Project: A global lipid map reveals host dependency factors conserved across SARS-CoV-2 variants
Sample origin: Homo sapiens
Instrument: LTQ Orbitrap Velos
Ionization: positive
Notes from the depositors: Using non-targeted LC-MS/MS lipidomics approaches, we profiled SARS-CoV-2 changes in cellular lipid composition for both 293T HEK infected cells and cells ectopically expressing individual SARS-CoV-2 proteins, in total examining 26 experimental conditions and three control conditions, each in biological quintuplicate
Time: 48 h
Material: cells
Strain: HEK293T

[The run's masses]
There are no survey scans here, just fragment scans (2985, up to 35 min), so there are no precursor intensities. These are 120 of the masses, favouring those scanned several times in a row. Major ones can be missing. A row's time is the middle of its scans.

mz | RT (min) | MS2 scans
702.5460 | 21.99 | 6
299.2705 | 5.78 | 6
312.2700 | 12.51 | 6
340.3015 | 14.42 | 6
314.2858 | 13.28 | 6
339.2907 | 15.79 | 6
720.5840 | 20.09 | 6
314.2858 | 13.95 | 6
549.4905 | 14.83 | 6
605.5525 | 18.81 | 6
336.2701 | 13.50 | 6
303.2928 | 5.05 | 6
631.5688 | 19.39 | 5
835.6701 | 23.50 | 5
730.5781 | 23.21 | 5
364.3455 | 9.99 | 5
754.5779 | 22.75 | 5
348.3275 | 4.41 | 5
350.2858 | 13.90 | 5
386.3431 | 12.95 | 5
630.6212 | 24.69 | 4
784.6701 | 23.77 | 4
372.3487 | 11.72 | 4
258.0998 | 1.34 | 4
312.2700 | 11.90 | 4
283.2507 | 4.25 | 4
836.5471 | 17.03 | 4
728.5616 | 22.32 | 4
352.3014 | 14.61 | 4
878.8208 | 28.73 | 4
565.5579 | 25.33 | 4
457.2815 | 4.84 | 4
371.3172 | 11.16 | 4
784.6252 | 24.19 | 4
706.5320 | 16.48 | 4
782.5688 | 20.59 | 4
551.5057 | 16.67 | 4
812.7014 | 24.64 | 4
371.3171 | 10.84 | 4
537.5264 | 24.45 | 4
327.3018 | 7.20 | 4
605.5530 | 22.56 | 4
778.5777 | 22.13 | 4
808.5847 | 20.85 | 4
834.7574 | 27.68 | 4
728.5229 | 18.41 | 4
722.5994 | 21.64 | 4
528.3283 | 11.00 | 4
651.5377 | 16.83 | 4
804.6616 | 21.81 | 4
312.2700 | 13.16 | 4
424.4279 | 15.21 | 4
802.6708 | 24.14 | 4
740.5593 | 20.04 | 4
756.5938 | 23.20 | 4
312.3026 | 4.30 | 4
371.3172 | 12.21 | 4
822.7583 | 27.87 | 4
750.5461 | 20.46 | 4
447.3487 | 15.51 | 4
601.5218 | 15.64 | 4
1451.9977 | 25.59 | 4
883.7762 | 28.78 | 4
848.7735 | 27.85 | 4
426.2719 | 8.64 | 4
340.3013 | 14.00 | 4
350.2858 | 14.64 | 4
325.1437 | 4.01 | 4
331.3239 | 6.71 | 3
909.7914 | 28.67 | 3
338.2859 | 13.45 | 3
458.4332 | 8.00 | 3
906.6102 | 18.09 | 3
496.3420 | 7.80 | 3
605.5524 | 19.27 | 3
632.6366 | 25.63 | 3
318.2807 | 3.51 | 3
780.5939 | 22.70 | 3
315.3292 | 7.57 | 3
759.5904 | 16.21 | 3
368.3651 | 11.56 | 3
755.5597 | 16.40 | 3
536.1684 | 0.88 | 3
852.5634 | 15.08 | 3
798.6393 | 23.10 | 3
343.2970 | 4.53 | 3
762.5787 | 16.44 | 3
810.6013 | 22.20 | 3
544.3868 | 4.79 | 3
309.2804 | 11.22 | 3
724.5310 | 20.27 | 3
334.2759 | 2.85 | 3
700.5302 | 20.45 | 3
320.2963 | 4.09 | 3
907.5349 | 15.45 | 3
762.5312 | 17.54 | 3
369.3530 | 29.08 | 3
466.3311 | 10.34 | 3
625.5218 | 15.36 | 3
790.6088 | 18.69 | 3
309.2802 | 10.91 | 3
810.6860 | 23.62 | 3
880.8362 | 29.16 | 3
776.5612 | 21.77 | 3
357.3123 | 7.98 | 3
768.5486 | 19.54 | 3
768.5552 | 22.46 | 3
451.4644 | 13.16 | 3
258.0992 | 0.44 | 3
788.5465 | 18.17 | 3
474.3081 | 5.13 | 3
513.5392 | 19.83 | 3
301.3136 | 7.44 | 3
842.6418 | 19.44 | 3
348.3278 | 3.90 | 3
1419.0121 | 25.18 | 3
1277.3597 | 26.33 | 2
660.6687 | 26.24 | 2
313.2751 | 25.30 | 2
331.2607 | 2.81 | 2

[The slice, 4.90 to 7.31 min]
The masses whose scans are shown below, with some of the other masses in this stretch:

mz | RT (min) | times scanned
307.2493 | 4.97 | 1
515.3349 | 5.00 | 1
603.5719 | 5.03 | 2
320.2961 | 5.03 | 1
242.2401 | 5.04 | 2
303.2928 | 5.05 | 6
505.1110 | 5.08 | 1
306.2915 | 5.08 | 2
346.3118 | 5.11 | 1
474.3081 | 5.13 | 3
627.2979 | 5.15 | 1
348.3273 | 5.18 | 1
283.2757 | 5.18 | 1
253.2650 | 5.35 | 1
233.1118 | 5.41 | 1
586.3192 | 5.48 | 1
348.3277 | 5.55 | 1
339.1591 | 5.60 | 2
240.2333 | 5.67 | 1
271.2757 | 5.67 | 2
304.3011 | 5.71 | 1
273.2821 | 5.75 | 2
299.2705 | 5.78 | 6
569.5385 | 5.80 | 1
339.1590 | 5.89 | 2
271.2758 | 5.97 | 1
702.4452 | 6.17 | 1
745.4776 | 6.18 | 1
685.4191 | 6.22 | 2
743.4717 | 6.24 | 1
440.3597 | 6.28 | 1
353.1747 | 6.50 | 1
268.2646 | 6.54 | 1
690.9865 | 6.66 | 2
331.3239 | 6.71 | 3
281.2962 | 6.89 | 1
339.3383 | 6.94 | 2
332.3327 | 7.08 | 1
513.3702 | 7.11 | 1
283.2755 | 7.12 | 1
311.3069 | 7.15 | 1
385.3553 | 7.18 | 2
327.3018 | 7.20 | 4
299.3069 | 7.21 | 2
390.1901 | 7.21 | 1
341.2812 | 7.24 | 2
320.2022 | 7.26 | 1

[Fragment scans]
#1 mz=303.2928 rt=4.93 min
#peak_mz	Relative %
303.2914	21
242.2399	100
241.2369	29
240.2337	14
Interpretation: Ion formula probably C17H37N2O2+. The selected precursor is its M+2 isotope peak.

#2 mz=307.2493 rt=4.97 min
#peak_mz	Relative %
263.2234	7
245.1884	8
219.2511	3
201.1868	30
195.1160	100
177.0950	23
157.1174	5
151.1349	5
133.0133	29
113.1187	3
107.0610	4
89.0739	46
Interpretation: Ion formula C16H35O5+; adduct and structure open. This scan alone may not settle the call. Much of the strong signal is not assigned to this ion.

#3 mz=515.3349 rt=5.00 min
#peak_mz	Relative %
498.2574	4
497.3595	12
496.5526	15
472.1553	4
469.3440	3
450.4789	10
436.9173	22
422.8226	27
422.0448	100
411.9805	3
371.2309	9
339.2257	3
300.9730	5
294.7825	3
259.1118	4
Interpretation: Ion formula C26H47N2O8+; adduct and structure open. Another ion of the same compound would help confirm this. Much of the strong signal is not assigned to this ion.

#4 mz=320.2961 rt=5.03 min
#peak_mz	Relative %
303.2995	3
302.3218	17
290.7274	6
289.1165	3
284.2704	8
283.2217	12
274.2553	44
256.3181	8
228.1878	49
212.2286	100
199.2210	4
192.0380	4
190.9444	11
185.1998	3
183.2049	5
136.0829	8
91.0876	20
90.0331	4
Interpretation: Ion formula probably C21H38NO+. Much of the strong signal is not assigned to this ion.

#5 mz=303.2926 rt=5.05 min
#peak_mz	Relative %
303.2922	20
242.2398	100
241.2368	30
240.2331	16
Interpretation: Ion formula probably C17H37N2O2+. The selected precursor is its M+2 isotope peak.

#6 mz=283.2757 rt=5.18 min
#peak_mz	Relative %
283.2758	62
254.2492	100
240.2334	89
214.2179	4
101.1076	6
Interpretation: C17H35N2O+; most likely C17H34N2O as [M+H]+. No structure assigned. Estimated probability 0.88.
Peaks:
- 101.1076 C5H13N2+
- 214.2179 C13H28NO+
- 240.2334 C15H30NO+
- 254.2492 C16H32NO+
- 283.2758 precursor
Possible structures for C17H34N2O [M+H]+ (probability):
- 0.10 1-(1,4-diazepan-1-yl)dodecan-1-one, CCCCCCCCCCCC(=O)N1CCCNCC1
- 0.04 N-methyl-N-pyrrolidin-3-yldodecanamide, CCCCCCCCCCCC(=O)N(C)C1CCNC1
- 0.86 none of these

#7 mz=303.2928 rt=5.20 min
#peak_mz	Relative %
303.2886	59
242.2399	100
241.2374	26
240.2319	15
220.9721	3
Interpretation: Ion formula probably C17H37N2O2+. The selected precursor is its M+2 isotope peak.

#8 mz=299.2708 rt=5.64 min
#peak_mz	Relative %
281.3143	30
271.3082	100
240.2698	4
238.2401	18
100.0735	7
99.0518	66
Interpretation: Ion formula C17H35N2O2+; adduct and structure open. This scan alone may not settle the call. Much of the strong signal is not assigned to this ion.

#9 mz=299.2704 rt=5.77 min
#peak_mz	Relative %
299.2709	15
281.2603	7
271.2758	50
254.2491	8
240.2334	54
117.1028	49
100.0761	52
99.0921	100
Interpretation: C17H35N2O2+; most likely C17H34N2O2 as [M+H]+. No structure assigned. Estimated probability 0.94.
Peaks:
- 99.0921 C5H11N2+
- 100.0761 C5H10NO+
- 117.1028 C5H13N2O+
- 240.2334 C15H30NO+
- 254.2491 C16H32NO+
- 271.2758 C16H35N2O+
- 281.2603 C17H33N2O+
- 299.2709 precursor
Possible structures for C17H34N2O2 [M+H]+ (probability):
- 0.08 CCCCCCCCCCCC(=O)NCCCN(C)C=O (in silico)
- 0.03 CCCCCCCCCCCC(=O)NCCCCNC=O (in silico)
- 0.89 none of these

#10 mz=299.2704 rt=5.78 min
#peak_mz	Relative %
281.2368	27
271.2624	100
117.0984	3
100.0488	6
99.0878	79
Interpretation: Ion formula C17H35N2O2+; adduct and structure open. This scan alone may not settle the call.

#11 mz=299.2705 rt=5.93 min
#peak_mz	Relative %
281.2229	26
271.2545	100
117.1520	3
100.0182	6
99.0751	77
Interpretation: Ion formula C17H35N2O2+; adduct and structure open. This scan alone may not settle the call. Much of the strong signal is not assigned to this ion.

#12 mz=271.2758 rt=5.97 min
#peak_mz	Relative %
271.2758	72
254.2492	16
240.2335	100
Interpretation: [M+H]+ of C16H34N2O; a weak lead is N-[3-(methylamino)propyl]dodecanamide, CCCCCCCCCCCC(=O)NCCCNC or something close to it. Estimated probability 0.67.
Peaks:
- 240.2335 C15H30NO+
- 254.2492 C16H32NO+
- 271.2758 precursor

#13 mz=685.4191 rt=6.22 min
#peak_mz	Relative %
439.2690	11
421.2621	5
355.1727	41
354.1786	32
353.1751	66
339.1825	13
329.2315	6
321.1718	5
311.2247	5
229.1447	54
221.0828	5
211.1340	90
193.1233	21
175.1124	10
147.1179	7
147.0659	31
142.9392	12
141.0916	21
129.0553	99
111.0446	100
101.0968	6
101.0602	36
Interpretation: Ion formula probably C36H61O12+. Estimated probability 0.77.
Peaks:
- 101.0602 C5H9O2+
- 101.0968 C6H13O+
- 111.0446 C6H7O2+
- 129.0553 C6H9O3+
- 141.0916 C8H13O2+
- 147.0659 C6H11O4+
- 147.1179 C11H15+
- 175.1124 C12H15O+
- 193.1233 C12H17O2+
- 211.1340 C12H19O3+
- 221.0828 C12H13O4+
- 229.1447 C12H21O4+
- 321.1718 C18H25O5+
- 339.1825 C18H27O6+
Possible structures for C36H60O12 [M+H]+ (probability):
- 0.13 O=C1CCCCC(=O)OCCCCCCOC(=O)CCCCC(=O)OCCCCCCOC(=O)CCCCC(=O)OCCCCCCO1 (in silico)
- 0.87 none of these

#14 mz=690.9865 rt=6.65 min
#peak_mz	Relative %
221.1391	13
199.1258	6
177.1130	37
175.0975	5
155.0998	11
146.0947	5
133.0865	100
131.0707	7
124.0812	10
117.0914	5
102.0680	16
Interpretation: By mass alone: 133.0865 C6H13O3+, 131.0707 C6H11O3+.

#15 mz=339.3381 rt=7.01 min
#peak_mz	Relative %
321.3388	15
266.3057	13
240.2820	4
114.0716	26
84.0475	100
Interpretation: Ion formula probably C21H43N2O+. This scan alone may not settle the call. Much of the strong signal is not assigned to this ion.

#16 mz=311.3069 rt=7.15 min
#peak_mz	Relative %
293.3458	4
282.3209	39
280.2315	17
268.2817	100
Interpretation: Ion formula probably C19H39N2O+. Another ion of the same compound would help confirm this. Much of the strong signal is not assigned to this ion.

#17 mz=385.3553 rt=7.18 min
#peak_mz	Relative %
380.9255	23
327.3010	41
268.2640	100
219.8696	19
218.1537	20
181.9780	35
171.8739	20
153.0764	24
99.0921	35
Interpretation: By mass alone: 153.0764 C5H13O5+, 99.0921 C5H11N2+.

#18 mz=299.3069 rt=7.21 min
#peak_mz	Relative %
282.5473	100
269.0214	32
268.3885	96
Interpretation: Ion formula C18H39N2O+; adduct and structure open. This scan alone may not settle the call. Much of the strong signal is not assigned to this ion.

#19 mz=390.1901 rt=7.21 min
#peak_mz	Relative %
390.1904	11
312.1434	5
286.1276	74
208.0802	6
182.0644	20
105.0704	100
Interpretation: Ion formula probably C25H28NOS+. Estimated probability 0.61.
Peaks:
- 105.0704 C8H9+
- 182.0644 C9H12NOS+
- 208.0802 C11H14NOS+
- 286.1276 C17H20NOS+
- 312.1434 C19H22NOS+
- 390.1904 precursor

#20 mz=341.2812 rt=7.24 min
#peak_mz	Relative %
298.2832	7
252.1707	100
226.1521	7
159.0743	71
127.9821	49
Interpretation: Ion formula C19H37N2O3+; adduct and structure open. This scan alone may not settle the call. Much of the strong signal is not assigned to this ion.

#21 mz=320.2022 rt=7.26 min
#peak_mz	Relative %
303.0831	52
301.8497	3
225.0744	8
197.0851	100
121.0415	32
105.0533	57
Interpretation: Ion formula probably C22H26NO+. This scan alone may not settle the call. Much of the strong signal is not assigned to this ion.

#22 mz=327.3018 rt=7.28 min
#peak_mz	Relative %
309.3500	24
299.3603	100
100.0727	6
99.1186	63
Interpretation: Ion formula probably C19H39N2O2+. Much of the strong signal is not assigned to this ion.

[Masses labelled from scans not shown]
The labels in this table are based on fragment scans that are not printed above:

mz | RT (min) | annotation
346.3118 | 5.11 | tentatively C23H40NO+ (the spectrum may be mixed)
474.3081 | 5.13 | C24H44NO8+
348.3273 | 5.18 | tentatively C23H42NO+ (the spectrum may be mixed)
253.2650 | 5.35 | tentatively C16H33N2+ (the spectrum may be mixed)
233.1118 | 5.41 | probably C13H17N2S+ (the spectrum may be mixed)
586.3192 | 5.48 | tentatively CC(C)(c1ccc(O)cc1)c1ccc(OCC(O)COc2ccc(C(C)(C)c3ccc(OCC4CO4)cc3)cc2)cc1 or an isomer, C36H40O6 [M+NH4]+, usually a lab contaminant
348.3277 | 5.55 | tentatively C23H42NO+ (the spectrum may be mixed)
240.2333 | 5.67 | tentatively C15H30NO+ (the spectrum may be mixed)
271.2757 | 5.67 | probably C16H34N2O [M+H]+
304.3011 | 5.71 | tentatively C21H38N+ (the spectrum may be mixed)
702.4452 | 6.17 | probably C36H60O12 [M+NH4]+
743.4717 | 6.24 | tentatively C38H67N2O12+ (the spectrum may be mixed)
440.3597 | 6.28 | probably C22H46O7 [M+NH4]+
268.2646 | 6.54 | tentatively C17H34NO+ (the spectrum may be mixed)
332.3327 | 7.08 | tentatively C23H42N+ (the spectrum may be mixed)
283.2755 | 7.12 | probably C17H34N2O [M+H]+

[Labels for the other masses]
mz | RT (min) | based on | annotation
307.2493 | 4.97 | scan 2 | probably C16H35O5+ (the spectrum may be mixed)
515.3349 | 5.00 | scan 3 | probably C26H47N2O8+ (the spectrum may be mixed)
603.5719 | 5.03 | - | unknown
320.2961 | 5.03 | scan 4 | tentatively C21H38NO+ (the spectrum may be mixed)
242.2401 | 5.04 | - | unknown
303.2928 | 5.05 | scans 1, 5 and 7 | perhaps an isotope peak of C17H37N2O2+
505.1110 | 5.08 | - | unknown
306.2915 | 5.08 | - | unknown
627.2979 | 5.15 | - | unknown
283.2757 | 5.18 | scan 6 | probably C17H34N2O [M+H]+
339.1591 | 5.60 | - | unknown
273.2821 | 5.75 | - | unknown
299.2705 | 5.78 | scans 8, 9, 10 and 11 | probably C17H34N2O2 [M+H]+
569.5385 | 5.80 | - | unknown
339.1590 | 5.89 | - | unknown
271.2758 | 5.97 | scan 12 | tentatively N-[3-(methylamino)propyl]dodecanamide or an isomer, C16H34N2O [M+H]+, usually a lab contaminant
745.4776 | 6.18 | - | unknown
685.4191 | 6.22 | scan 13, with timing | probably [M+H]+ of the molecule that gives 702.4452 (C36H60O12)
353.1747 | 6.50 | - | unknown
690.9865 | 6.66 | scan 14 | unknown
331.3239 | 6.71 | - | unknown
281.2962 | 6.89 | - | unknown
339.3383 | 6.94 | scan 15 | tentatively C21H43N2O+ (the spectrum may be mixed)
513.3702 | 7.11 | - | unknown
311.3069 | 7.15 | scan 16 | tentatively C19H39N2O+ (the spectrum may be mixed)
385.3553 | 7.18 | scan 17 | unknown
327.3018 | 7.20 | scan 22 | tentatively C19H39N2O2+ (the spectrum may be mixed)
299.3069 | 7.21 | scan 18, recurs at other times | probably C18H39N2O+ (the spectrum may be mixed) (perhaps background, or a peak's tail)
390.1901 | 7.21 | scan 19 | tentatively C25H28NOS+
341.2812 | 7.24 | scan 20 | probably C19H37N2O3+ (the spectrum may be mixed)
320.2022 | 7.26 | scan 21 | tentatively C22H26NO+ (the spectrum may be mixed)

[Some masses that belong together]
- At 6.17 min, 2 masses probably come from one molecule, C36H60O12: 702.4452 [M+NH4]+ and 685.4191 [M+H]+.